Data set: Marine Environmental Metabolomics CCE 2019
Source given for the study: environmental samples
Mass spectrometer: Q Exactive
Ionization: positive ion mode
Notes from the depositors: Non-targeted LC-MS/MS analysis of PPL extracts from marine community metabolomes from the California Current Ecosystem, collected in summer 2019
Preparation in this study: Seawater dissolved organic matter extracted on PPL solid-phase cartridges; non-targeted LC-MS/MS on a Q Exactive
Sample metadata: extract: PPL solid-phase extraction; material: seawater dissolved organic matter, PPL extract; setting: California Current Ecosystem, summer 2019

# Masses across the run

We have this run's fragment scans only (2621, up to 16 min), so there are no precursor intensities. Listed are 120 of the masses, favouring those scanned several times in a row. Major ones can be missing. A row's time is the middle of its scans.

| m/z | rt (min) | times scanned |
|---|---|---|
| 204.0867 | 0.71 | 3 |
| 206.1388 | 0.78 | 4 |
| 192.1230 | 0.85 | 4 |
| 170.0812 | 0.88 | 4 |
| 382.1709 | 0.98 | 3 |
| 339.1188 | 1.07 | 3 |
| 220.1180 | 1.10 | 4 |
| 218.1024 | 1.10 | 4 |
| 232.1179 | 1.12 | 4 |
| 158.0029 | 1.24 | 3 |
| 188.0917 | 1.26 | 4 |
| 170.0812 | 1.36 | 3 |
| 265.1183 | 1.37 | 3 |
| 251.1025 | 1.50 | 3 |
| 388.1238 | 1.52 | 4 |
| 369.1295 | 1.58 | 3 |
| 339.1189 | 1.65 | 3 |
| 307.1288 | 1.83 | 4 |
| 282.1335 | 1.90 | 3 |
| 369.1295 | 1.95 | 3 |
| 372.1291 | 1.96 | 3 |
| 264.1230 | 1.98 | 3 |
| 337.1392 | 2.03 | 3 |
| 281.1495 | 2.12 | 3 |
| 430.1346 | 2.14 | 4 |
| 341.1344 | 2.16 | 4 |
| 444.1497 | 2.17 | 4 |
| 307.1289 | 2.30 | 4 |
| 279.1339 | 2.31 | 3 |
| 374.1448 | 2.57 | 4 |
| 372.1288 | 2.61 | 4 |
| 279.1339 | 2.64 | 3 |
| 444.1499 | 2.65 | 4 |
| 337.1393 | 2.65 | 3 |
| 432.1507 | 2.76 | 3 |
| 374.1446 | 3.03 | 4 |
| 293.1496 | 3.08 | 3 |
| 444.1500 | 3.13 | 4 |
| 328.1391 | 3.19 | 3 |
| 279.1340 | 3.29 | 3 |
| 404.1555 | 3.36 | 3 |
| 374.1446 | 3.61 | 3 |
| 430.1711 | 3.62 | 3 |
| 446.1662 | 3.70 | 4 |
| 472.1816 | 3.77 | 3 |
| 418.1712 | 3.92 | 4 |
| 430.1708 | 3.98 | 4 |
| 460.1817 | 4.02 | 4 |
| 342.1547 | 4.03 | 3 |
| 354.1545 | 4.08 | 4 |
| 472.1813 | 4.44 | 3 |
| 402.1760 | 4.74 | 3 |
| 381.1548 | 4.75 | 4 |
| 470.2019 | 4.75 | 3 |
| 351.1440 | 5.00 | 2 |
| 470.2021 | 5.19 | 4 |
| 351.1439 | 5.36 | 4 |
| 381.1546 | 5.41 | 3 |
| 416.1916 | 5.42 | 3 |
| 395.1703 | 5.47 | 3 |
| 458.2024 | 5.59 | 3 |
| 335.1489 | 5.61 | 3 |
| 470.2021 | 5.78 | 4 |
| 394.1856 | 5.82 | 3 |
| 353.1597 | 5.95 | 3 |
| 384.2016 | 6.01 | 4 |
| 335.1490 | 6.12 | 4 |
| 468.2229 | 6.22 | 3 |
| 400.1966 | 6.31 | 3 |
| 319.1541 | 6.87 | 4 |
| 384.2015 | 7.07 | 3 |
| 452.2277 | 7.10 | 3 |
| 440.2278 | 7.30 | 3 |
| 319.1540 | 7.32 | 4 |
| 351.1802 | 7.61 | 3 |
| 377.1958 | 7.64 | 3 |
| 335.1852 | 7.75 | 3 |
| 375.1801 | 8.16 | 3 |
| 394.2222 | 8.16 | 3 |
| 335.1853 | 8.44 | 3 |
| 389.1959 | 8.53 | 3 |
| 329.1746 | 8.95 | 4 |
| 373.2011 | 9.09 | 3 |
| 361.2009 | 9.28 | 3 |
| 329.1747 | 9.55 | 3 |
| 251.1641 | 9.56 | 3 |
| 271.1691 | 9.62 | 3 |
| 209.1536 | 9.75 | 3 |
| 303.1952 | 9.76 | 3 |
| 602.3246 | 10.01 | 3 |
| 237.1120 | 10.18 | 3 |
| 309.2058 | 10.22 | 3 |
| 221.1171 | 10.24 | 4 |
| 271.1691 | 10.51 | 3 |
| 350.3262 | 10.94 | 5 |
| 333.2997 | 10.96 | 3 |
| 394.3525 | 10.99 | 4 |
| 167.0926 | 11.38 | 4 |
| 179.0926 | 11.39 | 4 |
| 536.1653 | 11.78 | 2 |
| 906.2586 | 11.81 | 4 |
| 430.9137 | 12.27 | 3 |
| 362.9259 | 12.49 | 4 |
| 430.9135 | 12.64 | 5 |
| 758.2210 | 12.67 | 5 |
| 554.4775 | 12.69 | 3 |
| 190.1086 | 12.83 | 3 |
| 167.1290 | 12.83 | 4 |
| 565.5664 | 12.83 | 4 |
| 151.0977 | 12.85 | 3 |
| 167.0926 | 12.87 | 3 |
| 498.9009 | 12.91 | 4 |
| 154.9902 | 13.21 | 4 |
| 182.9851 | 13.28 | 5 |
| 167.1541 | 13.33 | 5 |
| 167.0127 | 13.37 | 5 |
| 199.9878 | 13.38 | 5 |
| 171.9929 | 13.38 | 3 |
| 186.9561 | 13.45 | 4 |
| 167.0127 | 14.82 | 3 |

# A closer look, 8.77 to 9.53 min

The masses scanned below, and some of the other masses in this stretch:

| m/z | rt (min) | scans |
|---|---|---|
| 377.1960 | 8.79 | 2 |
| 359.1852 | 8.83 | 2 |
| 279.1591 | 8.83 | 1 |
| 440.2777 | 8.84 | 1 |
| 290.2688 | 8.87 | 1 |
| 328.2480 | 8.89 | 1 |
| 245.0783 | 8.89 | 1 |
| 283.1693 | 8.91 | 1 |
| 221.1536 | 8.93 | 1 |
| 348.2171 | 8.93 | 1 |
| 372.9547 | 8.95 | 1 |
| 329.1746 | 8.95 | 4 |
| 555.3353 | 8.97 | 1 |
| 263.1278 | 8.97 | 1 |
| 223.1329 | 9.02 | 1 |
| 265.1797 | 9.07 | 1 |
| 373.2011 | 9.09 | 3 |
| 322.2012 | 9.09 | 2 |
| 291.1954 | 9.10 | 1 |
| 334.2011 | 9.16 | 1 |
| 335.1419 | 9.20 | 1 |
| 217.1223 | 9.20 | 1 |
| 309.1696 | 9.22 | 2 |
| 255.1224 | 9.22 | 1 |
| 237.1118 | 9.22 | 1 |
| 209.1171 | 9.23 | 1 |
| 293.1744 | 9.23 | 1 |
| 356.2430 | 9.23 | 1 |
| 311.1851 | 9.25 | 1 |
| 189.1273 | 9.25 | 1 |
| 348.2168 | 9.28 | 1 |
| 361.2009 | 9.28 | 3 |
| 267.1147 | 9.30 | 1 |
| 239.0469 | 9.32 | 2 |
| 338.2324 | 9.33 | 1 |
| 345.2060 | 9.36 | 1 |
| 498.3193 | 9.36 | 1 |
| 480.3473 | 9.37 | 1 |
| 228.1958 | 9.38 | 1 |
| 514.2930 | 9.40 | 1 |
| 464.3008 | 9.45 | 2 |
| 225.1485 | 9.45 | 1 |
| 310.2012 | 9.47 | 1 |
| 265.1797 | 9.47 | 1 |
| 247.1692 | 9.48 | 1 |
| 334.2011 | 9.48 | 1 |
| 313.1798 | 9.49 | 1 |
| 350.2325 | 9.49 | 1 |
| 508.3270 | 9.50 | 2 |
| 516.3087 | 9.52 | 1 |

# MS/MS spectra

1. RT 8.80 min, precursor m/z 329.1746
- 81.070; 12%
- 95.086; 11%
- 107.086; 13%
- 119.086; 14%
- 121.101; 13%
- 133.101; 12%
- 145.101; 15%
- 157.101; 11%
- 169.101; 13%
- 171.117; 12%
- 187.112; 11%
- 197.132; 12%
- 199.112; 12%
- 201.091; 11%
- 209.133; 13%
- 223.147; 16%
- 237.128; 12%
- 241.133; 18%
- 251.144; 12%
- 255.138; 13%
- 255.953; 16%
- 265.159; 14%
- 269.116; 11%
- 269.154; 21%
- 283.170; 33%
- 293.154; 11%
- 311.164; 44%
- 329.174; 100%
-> The ion is C20H25O4+. Estimated probability 1.00.
Peak assignments: 329.174: C20H25O4+ (precursor) | 311.164: C20H23O3+ (H2O lost) | 293.154: C20H21O2+ (2 H2O lost) | 283.170: C19H23O2+ (CH2O2 lost) | 269.154: C18H21O2+ (C2H4O2 lost) | 265.159: C19H21O+ (CH2O2 + H2O lost) | 255.138: C17H19O2+ (C3H6O2 lost) | 251.144: C18H19O+ (C2H6O3 lost) | 237.128: C17H17O+ (C3H8O3 lost) | 209.133: C16H17+ | 201.091: C13H13O2+ | 199.112: C14H15O+ | 187.112: C13H15O+ | 171.117: C13H15+ | 169.101: C13H13+ | 157.101: C12H13+ | 133.101: C10H13+ | 121.101: C9H13+ | 119.086: C9H11+ | 107.086: C8H11+ | 95.086: C7H11+ | 81.070: C6H9+

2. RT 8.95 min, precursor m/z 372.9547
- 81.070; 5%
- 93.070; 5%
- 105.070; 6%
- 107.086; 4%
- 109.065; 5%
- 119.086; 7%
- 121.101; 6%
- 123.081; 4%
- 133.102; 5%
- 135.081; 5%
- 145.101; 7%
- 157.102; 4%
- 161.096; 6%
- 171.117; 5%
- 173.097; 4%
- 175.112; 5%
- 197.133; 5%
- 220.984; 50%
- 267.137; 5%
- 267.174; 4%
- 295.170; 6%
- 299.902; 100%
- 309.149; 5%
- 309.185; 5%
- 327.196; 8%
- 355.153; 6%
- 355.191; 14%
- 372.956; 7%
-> Ion C13H15Br2N2O+, likely [M+H]+ of C13H14Br2N2O; structure open. Estimated probability 0.97.
Peak assignments: 372.956: C13H15Br2N2O+ (precursor) | 299.902: C10H8Br2N+ (C3H7NO lost) | 220.984: C10H8BrN+• | 175.112: C12H15O+ | 171.117: C13H15+ | 161.096: C11H13O+ | 157.102: C12H13+ | 135.081: C9H11O+ | 133.102: C10H13+ | 123.081: C8H11O+ | 121.101: C9H13+ | 119.086: C9H11+ | 109.065: C7H9O+ | 107.086: C8H11+ | 105.070: C8H9+ | 93.070: C7H9+ | 81.070: C6H9+

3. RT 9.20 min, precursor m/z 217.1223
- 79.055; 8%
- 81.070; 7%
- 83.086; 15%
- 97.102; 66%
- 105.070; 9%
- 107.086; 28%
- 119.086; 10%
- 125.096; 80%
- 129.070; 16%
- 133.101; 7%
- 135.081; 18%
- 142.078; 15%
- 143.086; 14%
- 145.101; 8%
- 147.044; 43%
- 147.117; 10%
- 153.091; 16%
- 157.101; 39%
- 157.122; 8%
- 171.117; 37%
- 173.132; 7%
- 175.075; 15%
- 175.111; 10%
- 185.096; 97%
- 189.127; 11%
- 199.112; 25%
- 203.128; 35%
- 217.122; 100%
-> The ion is C14H17O2+. Estimated probability 1.00.
Peak assignments: 217.122: C14H17O2+ (precursor) | 199.112: C14H15O+ (H2O lost) | 189.127: C13H17O+ (CO lost) | 185.096: C13H13O+ (CH4O lost) | 175.111: C12H15O+ (C2H2O lost) | 175.075: C11H11O2+ (C3H6 lost) | 173.132: C13H17+ (CO2 lost) | 171.117: C13H15+ (CH2O2 lost) | 157.101: C12H13+ (C2H4O2 lost) | 153.091: C9H13O2+ (C5H4 lost) | 147.117: C11H15+ (C3H2O2 lost) | 147.044: C9H7O2+ (C5H10 lost) | 143.086: C11H11+ (C3H6O2 lost) | 142.078: C11H10+• | 135.081: C9H11O+ (C5H6O lost) | 133.101: C10H13+ (C4H4O2 lost) | 129.070: C10H9+ (C4H8O2 lost) | 125.096: C8H13O+ (C6H4O lost) | 119.086: C9H11+ (C5H6O2 lost) | 107.086: C8H11+ | 105.070: C8H9+ | 97.102: C7H13+ | 83.086: C6H11+ | 81.070: C6H9+ | 79.055: C6H7+

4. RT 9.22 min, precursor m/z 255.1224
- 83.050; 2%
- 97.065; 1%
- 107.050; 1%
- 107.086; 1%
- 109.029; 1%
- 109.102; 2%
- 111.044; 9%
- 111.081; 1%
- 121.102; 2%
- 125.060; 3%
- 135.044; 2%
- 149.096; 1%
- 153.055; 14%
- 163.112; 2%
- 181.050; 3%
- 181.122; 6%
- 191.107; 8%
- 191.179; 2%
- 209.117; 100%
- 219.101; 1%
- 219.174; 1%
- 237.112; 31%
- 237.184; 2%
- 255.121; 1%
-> The ion is C13H19O5+. Estimated probability 1.00.
Peak assignments: 255.121: C13H19O5+ (precursor) | 237.112: C13H17O4+ (H2O lost) | 209.117: C12H17O3+ (CH2O2 lost) | 191.107: C12H15O2+ (CH2O2 + H2O lost) | 181.122: C11H17O2+ (C2H2O3 lost) | 153.055: C8H9O3+ | 111.044: C6H7O2+

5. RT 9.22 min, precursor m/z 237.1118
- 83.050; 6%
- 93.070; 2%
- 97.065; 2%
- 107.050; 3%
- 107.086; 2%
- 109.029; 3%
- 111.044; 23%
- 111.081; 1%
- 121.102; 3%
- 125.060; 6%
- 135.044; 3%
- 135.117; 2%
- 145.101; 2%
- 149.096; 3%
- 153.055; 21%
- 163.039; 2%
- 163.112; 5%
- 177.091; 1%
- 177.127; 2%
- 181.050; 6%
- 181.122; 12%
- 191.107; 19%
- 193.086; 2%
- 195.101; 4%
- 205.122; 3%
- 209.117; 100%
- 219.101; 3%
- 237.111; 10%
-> The ion is C13H17O4+. Estimated probability 0.99.
Peak assignments: 237.111: C13H17O4+ (precursor) | 209.117: C12H17O3+ (CO lost) | 191.107: C12H15O2+ (CH2O2 lost) | 181.122: C11H17O2+ (C2O2 lost) | 181.050: C9H9O4+ (C4H8 lost) | 163.112: C11H15O+ (C2H2O3 lost) | 153.055: C8H9O3+ (C5H8O lost) | 125.060: C7H9O2+ | 111.044: C6H7O2+ | 83.050: C5H7O+

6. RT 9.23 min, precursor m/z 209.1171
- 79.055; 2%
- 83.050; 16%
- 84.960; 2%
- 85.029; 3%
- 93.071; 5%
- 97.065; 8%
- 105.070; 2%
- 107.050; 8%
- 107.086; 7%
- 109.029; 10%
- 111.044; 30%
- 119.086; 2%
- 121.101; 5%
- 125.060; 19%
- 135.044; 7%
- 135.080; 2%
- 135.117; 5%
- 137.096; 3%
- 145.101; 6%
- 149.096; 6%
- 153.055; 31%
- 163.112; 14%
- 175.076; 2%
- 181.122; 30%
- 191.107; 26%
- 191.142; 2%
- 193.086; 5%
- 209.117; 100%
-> The ion is C12H17O3+. Estimated probability 1.00.
Peak assignments: 209.117: C12H17O3+ (precursor) | 193.086: C11H13O3+ (CH4 lost) | 191.107: C12H15O2+ (H2O lost) | 181.122: C11H17O2+ (CO lost) | 175.076: C11H11O2+ | 163.112: C11H15O+ (CH2O2 lost) | 153.055: C8H9O3+ (C4H8 lost) | 149.096: C10H13O+ (C2H4O2 lost) | 137.096: C9H13O+ (C3H4O2 lost) | 135.117: C10H15+ (C2H2O3 lost) | 135.080: C9H11O+ (C3H6O2 lost) | 135.044: C8H7O2+ (C4H10O lost) | 125.060: C7H9O2+ (C5H8O lost) | 121.101: C9H13+ (C3H4O3 lost) | 119.086: C9H11+ (C3H6O3 lost) | 111.044: C6H7O2+ (C6H10O lost) | 109.029: C6H5O2+ | 107.086: C8H11+ | 107.050: C7H7O+ | 105.070: C8H9+ | 97.065: C6H9O+ | 93.071: C7H9+ | 85.029: C4H5O2+ | 83.050: C5H7O+ | 79.055: C6H7+

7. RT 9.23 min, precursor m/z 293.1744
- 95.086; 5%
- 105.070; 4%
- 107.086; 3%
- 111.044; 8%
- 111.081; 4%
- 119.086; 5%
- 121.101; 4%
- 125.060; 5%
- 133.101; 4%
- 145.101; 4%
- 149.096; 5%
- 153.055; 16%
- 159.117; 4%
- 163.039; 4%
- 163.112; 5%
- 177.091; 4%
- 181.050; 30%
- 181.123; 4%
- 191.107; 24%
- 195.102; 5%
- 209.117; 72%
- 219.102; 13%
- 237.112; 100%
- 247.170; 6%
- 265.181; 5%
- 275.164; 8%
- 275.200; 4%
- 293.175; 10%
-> The ion is C17H25O4+. Estimated probability 0.99.
Peak assignments: 293.175: C17H25O4+ (precursor) | 275.164: C17H23O3+ (H2O lost) | 265.181: C16H25O3+ (CO lost) | 247.170: C16H23O2+ (CH2O2 lost) | 237.112: C13H17O4+ (C4H8 lost) | 219.102: C13H15O3+ (C4H10O lost) | 209.117: C12H17O3+ (C5H8O lost) | 195.102: C11H15O3+ (C6H10O lost) | 191.107: C12H15O2+ | 181.123: C11H17O2+ | 181.050: C9H9O4+ | 163.112: C11H15O+ | 163.039: C9H7O3+ | 153.055: C8H9O3+ | 149.096: C10H13O+ | 133.101: C10H13+ | 125.060: C7H9O2+ | 119.086: C9H11+ | 111.044: C6H7O2+ | 95.086: C7H11+

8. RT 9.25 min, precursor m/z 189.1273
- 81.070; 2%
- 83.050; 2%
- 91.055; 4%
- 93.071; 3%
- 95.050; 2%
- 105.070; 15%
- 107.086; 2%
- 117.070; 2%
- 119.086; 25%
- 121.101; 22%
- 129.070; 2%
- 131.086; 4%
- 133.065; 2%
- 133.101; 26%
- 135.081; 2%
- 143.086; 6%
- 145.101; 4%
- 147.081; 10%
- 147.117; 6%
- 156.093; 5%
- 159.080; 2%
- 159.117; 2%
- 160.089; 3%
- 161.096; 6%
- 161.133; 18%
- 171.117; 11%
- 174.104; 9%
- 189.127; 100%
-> The ion is C13H17O+. Estimated probability 1.00.
Peak assignments: 189.127: C13H17O+ (precursor) | 174.104: C12H14O+• | 171.117: C13H15+ (H2O lost) | 161.133: C12H17+ (CO lost) | 161.096: C11H13O+ (C2H4 lost) | 160.089: C11H12O+• | 159.117: C12H15+ (CH2O lost) | 159.080: C11H11O+ (C2H6 lost) | 156.093: C12H12+• | 147.117: C11H15+ (C2H2O lost) | 147.081: C10H11O+ (C3H6 lost) | 143.086: C11H11+ (C2H6O lost) | 135.081: C9H11O+ (C4H6 lost) | 133.101: C10H13+ (C3H4O lost) | 133.065: C9H9O+ (C4H8 lost) | 131.086: C10H11+ (C3H6O lost) | 129.070: C10H9+ (C3H8O lost) | 121.101: C9H13+ (C4H4O lost) | 119.086: C9H11+ (C4H6O lost) | 117.070: C9H9+ (C4H8O lost) | 107.086: C8H11+ (C5H6O lost) | 105.070: C8H9+ (C5H8O lost) | 95.050: C6H7O+ (C7H10 lost) | 93.071: C7H9+ (C6H8O lost) | 91.055: C7H7+ (C6H10O lost) | 83.050: C5H7O+ | 81.070: C6H9+

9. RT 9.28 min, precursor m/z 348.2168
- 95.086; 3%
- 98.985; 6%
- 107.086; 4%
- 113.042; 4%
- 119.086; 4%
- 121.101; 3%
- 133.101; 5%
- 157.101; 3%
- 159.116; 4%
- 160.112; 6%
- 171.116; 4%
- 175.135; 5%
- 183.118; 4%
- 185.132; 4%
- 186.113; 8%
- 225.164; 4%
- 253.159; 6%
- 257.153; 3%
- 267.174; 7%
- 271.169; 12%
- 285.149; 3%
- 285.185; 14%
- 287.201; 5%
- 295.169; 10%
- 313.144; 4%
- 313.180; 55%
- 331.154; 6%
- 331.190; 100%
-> Ion C20H30NO4+, likely [M+NH4]+ of C20H26O4; structure open. Estimated probability 0.97.
Peak assignments: 331.190: C20H27O4+ (NH3 lost) | 295.169: C20H23O2+ (2 H2O + NH3 lost) | 287.201: C19H27O2+ (CH3NO2 lost) | 253.159: C18H21O+ | 186.113: C9H16NO3+ | 185.132: C14H17+ | 160.112: C11H14N+ | 159.116: C12H15+ | 133.101: C10H13+

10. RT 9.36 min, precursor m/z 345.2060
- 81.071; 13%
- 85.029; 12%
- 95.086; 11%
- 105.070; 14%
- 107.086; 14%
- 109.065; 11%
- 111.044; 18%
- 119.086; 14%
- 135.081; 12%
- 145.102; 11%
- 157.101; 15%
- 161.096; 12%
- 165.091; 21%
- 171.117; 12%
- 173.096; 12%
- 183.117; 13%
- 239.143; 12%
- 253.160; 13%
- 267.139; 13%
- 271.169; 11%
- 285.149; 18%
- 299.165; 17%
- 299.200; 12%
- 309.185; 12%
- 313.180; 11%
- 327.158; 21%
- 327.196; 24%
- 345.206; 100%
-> The ion is C21H29O4+. Estimated probability 1.00.
Peak assignments: 345.206: C21H29O4+ (precursor) | 327.196: C21H27O3+ (H2O lost) | 309.185: C21H25O2+ (2 H2O lost) | 299.165: C19H23O3+ (C2H6O lost) | 285.149: C18H21O3+ (C3H8O lost) | 271.169: C18H23O2+ (C3H6O2 lost) | 267.139: C18H19O2+ | 253.160: C18H21O+ (C3H8O3 lost) | 239.143: C17H19O+ | 183.117: C14H15+ | 171.117: C13H15+ | 165.091: C10H13O2+ | 161.096: C11H13O+ | 157.101: C12H13+ | 135.081: C9H11O+ | 119.086: C9H11+ | 111.044: C6H7O2+ | 109.065: C7H9O+ | 107.086: C8H11+ | 105.070: C8H9+ | 95.086: C7H11+ | 85.029: C4H5O2+ | 81.071: C6H9+

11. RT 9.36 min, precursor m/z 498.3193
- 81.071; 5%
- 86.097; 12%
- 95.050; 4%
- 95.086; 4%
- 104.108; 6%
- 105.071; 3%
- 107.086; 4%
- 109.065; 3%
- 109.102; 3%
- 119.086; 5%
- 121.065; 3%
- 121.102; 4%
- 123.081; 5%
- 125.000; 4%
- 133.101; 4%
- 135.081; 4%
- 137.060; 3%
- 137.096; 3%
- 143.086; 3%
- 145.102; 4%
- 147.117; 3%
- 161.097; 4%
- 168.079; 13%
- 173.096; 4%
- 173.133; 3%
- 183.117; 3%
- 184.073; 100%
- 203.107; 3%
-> The ion is C23H49NO8P+. Estimated probability 0.98.
Peak assignments: 184.073: C5H15NO4P+ | 168.079: C5H15NO3P+ | 133.101: C10H13+ | 125.000: C2H6O4P+ | 123.081: C8H11O+ | 121.102: C9H13+ | 119.086: C9H11+ | 107.086: C8H11+ | 104.108: C5H14NO+ | 95.086: C7H11+ | 86.097: C5H12N+ | 81.071: C6H9+

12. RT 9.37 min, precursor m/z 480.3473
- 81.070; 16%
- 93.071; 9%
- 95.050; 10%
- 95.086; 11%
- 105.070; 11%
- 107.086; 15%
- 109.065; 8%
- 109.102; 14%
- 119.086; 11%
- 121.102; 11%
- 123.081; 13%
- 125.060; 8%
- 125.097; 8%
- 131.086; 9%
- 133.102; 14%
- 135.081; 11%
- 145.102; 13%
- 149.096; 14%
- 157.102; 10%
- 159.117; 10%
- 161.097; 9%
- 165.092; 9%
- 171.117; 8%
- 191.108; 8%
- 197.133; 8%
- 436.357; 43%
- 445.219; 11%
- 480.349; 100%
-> Ion C31H46NO3+; neutral C31H45NO3, RDBE 10; structure open.
Peak assignments: 480.349: C31H46NO3+ (precursor) | 436.357: C30H46NO+ (CO2 lost) | 197.133: C15H17+ | 191.108: C12H15O2+ | 171.117: C13H15+ | 165.092: C10H13O2+ | 161.097: C11H13O+ | 159.117: C12H15+ | 157.102: C12H13+ | 149.096: C10H13O+ | 135.081: C9H11O+ | 133.102: C10H13+ | 131.086: C10H11+ | 125.097: C8H13O+ | 125.060: C7H9O2+ | 123.081: C8H11O+ | 121.102: C9H13+ | 119.086: C9H11+ | 109.102: C8H13+ | 109.065: C7H9O+ | 107.086: C8H11+ | 105.070: C8H9+ | 95.086: C7H11+ | 95.050: C6H7O+ | 93.071: C7H9+ | 81.070: C6H9+

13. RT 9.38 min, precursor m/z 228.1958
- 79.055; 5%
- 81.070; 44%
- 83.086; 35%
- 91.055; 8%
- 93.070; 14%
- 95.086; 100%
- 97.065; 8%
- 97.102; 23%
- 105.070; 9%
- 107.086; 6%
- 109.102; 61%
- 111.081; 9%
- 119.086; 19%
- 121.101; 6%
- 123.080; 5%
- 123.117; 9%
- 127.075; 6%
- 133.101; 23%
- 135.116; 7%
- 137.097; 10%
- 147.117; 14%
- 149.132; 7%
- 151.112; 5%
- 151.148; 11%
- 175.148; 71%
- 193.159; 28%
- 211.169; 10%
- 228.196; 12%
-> The ion is C13H26NO2+. Estimated probability 1.00.
Peak assignments: 228.196: C13H26NO2+ (precursor) | 211.169: C13H23O2+ (NH3 lost) | 193.159: C13H21O+ (H2O + NH3 lost) | 175.148: C13H19+ (2 H2O + NH3 lost) | 151.148: C11H19+ (C2H7NO2 lost) | 151.112: C10H15O+ | 149.132: C11H17+ | 147.117: C11H15+ | 135.116: C10H15+ | 133.101: C10H13+ | 127.075: C7H11O2+ | 123.117: C9H15+ | 123.080: C8H11O+ | 121.101: C9H13+ | 119.086: C9H11+ | 111.081: C7H11O+ | 109.102: C8H13+ | 107.086: C8H11+ | 105.070: C8H9+ | 97.102: C7H13+ | 97.065: C6H9O+ | 95.086: C7H11+ | 93.070: C7H9+ | 91.055: C7H7+ | 83.086: C6H11+ | 81.070: C6H9+ | 79.055: C6H7+

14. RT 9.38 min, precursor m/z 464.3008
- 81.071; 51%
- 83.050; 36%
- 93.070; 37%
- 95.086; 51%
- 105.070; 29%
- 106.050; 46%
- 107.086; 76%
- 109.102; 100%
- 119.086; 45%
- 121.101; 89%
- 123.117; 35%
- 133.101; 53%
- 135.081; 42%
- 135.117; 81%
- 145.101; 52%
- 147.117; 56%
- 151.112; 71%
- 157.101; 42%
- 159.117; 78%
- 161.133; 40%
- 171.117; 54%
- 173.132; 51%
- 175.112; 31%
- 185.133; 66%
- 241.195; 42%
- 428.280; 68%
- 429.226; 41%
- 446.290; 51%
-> The ion is C26H42NO6+. Estimated probability 1.00.
Peak assignments: 446.290: C26H40NO5+ (H2O lost) | 428.280: C26H38NO4+ (2 H2O lost) | 241.195: C18H25+ | 185.133: C14H17+ | 175.112: C12H15O+ | 173.132: C13H17+ | 171.117: C13H15+ | 161.133: C12H17+ | 159.117: C12H15+ | 157.101: C12H13+ | 151.112: C10H15O+ | 147.117: C11H15+ | 135.117: C10H15+ | 135.081: C9H11O+ | 133.101: C10H13+ | 123.117: C9H15+ | 121.101: C9H13+ | 119.086: C9H11+ | 109.102: C8H13+ | 107.086: C8H11+ | 106.050: C3H8NO3+ | 105.070: C8H9+ | 95.086: C7H11+ | 93.070: C7H9+ | 83.050: C5H7O+ | 81.071: C6H9+

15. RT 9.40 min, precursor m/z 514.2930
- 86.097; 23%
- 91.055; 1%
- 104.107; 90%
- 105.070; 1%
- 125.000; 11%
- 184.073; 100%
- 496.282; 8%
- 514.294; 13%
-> Lipid: LPC 18:5 (C26H44NO7P, [M+H]+). Double-bond position and branching are not determined.
Peak assignments: 514.294: C26H45NO7P+ (precursor) | 496.282: C26H43NO6P+ (H2O lost) | 184.073: C5H15NO4P+ | 125.000: C2H6O4P+ | 104.107: C5H14NO+ | 86.097: C5H12N+

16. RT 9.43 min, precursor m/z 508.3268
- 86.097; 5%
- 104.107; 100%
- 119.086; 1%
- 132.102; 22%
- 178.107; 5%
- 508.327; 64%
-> The ion is C28H46NO7+. Estimated probability 0.93.
Peak assignments: 508.327: C28H46NO7+ (precursor) | 178.107: C7H16NO4+ | 132.102: C6H14NO2+ | 104.107: C5H14NO+ | 86.097: C5H12N+

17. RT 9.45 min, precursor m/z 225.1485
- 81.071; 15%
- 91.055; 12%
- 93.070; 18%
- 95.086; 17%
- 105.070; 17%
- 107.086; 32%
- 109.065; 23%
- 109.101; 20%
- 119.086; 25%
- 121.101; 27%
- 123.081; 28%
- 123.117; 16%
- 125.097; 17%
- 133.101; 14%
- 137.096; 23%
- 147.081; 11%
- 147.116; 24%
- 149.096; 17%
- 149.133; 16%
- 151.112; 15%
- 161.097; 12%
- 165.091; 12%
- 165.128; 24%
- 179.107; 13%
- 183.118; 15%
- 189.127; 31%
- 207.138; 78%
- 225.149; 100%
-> Ion C13H21O3+, likely [M+H]+ of C13H20O3; structure open. Estimated probability 0.91.
Peak assignments: 225.149: C13H21O3+ (precursor) | 207.138: C13H19O2+ (H2O lost) | 179.107: C11H15O2+ (C2H6O lost) | 165.128: C11H17O+ (C2H4O2 lost) | 165.091: C10H13O2+ (C3H8O lost) | 161.097: C11H13O+ | 151.112: C10H15O+ (C3H6O2 lost) | 149.133: C11H17+ (C2H4O3 lost) | 149.096: C10H13O+ (C3H8O2 lost) | 147.116: C11H15+ (C2H6O3 lost) | 147.081: C10H11O+ | 137.096: C9H13O+ (C4H8O2 lost) | 133.101: C10H13+ (C3H8O3 lost) | 125.097: C8H13O+ | 123.117: C9H15+ | 123.081: C8H11O+ | 121.101: C9H13+ | 119.086: C9H11+ | 109.101: C8H13+ | 109.065: C7H9O+ | 107.086: C8H11+ | 105.070: C8H9+ | 95.086: C7H11+ | 93.070: C7H9+ | 91.055: C7H7+ | 81.071: C6H9+

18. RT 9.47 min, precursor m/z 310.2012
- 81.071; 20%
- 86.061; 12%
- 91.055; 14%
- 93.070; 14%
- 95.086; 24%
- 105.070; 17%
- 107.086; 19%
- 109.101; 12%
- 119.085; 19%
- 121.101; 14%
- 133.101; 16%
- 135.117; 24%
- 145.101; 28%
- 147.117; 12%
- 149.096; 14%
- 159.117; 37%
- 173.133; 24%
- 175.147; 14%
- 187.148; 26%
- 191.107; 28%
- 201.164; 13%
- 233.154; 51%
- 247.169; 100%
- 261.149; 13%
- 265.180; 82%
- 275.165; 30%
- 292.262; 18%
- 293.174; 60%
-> The ion is C17H28NO4+. Estimated probability 0.99.
Peak assignments: 275.165: C17H23O3+ (H2O + NH3 lost) | 265.180: C16H25O3+ (CH3NO lost) | 261.149: C16H21O3+ | 247.169: C16H23O2+ (CH5NO2 lost) | 233.154: C15H21O2+ (C2H7NO2 lost) | 201.164: C15H21+ | 191.107: C12H15O2+ | 187.148: C14H19+ | 173.133: C13H17+ | 159.117: C12H15+ | 149.096: C10H13O+ | 147.117: C11H15+ | 135.117: C10H15+ | 133.101: C10H13+ | 121.101: C9H13+ | 119.085: C9H11+ | 109.101: C8H13+ | 107.086: C8H11+ | 105.070: C8H9+ | 95.086: C7H11+ | 93.070: C7H9+ | 91.055: C7H7+ | 81.071: C6H9+

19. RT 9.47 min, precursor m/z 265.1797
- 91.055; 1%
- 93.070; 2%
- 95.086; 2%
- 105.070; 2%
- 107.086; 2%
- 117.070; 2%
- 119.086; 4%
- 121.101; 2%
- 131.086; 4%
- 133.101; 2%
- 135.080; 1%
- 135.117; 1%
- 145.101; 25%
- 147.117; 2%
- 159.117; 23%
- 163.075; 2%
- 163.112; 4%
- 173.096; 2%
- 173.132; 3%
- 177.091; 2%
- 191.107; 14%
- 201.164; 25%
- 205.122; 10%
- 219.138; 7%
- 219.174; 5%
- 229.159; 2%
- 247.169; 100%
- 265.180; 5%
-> The ion is C16H25O3+. Estimated probability 1.00.
Peak assignments: 265.180: C16H25O3+ (precursor) | 247.169: C16H23O2+ (H2O lost) | 219.138: C14H19O2+ (C2H6O lost) | 205.122: C13H17O2+ (C3H8O lost) | 201.164: C15H21+ (CH2O2 + H2O lost) | 191.107: C12H15O2+ (C4H10O lost) | 159.117: C12H15+ | 131.086: C10H11+

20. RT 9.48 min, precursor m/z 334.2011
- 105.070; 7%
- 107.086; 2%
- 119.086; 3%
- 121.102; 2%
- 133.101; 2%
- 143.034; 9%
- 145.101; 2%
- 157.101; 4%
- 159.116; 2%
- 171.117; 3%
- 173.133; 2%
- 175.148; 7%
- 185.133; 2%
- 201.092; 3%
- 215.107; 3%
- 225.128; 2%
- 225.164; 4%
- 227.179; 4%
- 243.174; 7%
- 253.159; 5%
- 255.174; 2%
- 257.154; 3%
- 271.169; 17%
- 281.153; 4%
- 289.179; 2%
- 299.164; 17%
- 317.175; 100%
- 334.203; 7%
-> Ion C19H28NO4+, likely [M+NH4]+ of C19H24O4; structure open. Estimated probability 0.99.
Peak assignments: 334.203: C19H28NO4+ (precursor) | 317.175: C19H25O4+ (NH3 lost) | 299.164: C19H23O3+ (H2O + NH3 lost) | 281.153: C19H21O2+ (2 H2O + NH3 lost) | 271.169: C18H23O2+ (CH5NO2 lost) | 253.159: C18H21O+ | 243.174: C17H23O+ (C2H5NO3 lost) | 227.179: C17H23+ | 225.164: C17H21+ | 175.148: C13H19+ | 143.034: C6H7O4+ | 105.070: C8H9+

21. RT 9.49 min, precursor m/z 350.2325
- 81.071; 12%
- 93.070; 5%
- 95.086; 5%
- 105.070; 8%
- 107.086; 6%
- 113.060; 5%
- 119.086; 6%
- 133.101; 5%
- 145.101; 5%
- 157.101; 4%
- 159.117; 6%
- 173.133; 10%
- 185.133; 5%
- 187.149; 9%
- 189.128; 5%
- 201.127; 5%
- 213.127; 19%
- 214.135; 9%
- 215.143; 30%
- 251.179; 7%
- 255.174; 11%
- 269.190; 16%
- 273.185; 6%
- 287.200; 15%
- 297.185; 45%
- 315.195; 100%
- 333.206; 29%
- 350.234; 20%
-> Ion C20H32NO4+, likely [M+NH4]+ of C20H28O4; structure open. Estimated probability 0.99.
Peak assignments: 350.234: C20H32NO4+ (precursor) | 315.195: C20H27O3+ (H2O + NH3 lost) | 297.185: C20H25O2+ (2 H2O + NH3 lost) | 273.185: C18H25O2+ (C2H7NO2 lost) | 269.190: C19H25O+ | 255.174: C18H23O+ | 251.179: C19H23+ | 215.143: C15H19O+ | 201.127: C14H17O+ | 189.128: C13H17O+ | 187.149: C14H19+ | 185.133: C14H17+ | 173.133: C13H17+ | 159.117: C12H15+ | 157.101: C12H13+ | 133.101: C10H13+ | 119.086: C9H11+ | 113.060: C6H9O2+ | 107.086: C8H11+ | 105.070: C8H9+ | 95.086: C7H11+ | 93.070: C7H9+ | 81.071: C6H9+

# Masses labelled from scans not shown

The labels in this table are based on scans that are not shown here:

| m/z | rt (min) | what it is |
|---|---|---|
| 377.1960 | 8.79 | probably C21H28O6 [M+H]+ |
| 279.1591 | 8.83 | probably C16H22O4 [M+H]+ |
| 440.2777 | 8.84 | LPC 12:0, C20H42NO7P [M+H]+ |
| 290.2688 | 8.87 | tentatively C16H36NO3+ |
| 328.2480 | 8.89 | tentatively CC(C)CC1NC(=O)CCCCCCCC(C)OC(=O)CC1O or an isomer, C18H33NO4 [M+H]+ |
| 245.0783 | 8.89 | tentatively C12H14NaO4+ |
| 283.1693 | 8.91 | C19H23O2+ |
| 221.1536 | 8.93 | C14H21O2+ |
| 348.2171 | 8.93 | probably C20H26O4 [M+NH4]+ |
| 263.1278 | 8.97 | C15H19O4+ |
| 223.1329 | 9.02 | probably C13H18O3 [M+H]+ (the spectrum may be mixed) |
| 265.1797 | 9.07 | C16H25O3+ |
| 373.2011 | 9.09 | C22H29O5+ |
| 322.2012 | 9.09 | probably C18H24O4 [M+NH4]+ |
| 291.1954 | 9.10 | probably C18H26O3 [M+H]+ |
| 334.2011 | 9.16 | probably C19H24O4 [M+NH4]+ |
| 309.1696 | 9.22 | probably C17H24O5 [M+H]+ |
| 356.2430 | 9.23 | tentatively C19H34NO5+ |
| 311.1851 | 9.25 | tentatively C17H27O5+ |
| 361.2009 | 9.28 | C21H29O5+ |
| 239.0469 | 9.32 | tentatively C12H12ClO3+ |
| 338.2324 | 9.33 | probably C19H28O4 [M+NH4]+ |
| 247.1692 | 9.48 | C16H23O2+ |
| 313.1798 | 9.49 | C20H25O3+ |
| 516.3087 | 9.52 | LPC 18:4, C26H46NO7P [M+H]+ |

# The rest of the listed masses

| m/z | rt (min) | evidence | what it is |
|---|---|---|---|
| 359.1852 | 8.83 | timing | probably [M+H-H2O]+ of the molecule that gives 377.1960 (C21H28O6) |
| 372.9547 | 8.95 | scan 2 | probably C13H14Br2N2O [M+H]+ |
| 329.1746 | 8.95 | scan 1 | C20H25O4+ |
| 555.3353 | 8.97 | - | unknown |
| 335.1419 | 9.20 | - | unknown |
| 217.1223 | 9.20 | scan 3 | C14H17O2+ |
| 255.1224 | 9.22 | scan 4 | C13H19O5+ |
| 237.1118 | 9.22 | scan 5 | C13H17O4+ |
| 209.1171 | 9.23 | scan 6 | C12H17O3+ |
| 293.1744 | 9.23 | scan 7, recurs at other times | C17H25O4+ (perhaps background, or a peak's tail) |
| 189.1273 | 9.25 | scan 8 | C13H17O+ |
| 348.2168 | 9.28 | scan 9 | probably C20H26O4 [M+NH4]+ |
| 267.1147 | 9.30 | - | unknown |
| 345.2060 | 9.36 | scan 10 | C21H29O4+ |
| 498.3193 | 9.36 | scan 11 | C23H49NO8P+ |
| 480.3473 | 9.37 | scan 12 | C31H46NO3+ |
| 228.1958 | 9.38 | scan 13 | C13H26NO2+ |
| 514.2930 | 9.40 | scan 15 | LPC 18:5, C26H44NO7P [M+H]+ |
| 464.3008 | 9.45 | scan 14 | C26H42NO6+ |
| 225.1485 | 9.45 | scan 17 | probably C13H20O3 [M+H]+ |
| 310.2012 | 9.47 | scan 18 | C17H28NO4+ |
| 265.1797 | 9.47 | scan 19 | C16H25O3+ |
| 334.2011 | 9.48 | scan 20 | probably C19H24O4 [M+NH4]+ |
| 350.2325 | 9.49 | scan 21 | probably C20H28O4 [M+NH4]+ |
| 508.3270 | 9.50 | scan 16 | C28H46NO7+ |

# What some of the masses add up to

- At 8.79 min, 2 masses probably come from one molecule, C21H28O6: 377.1960 [M+H]+ and 359.1852 [M+H-H2O]+.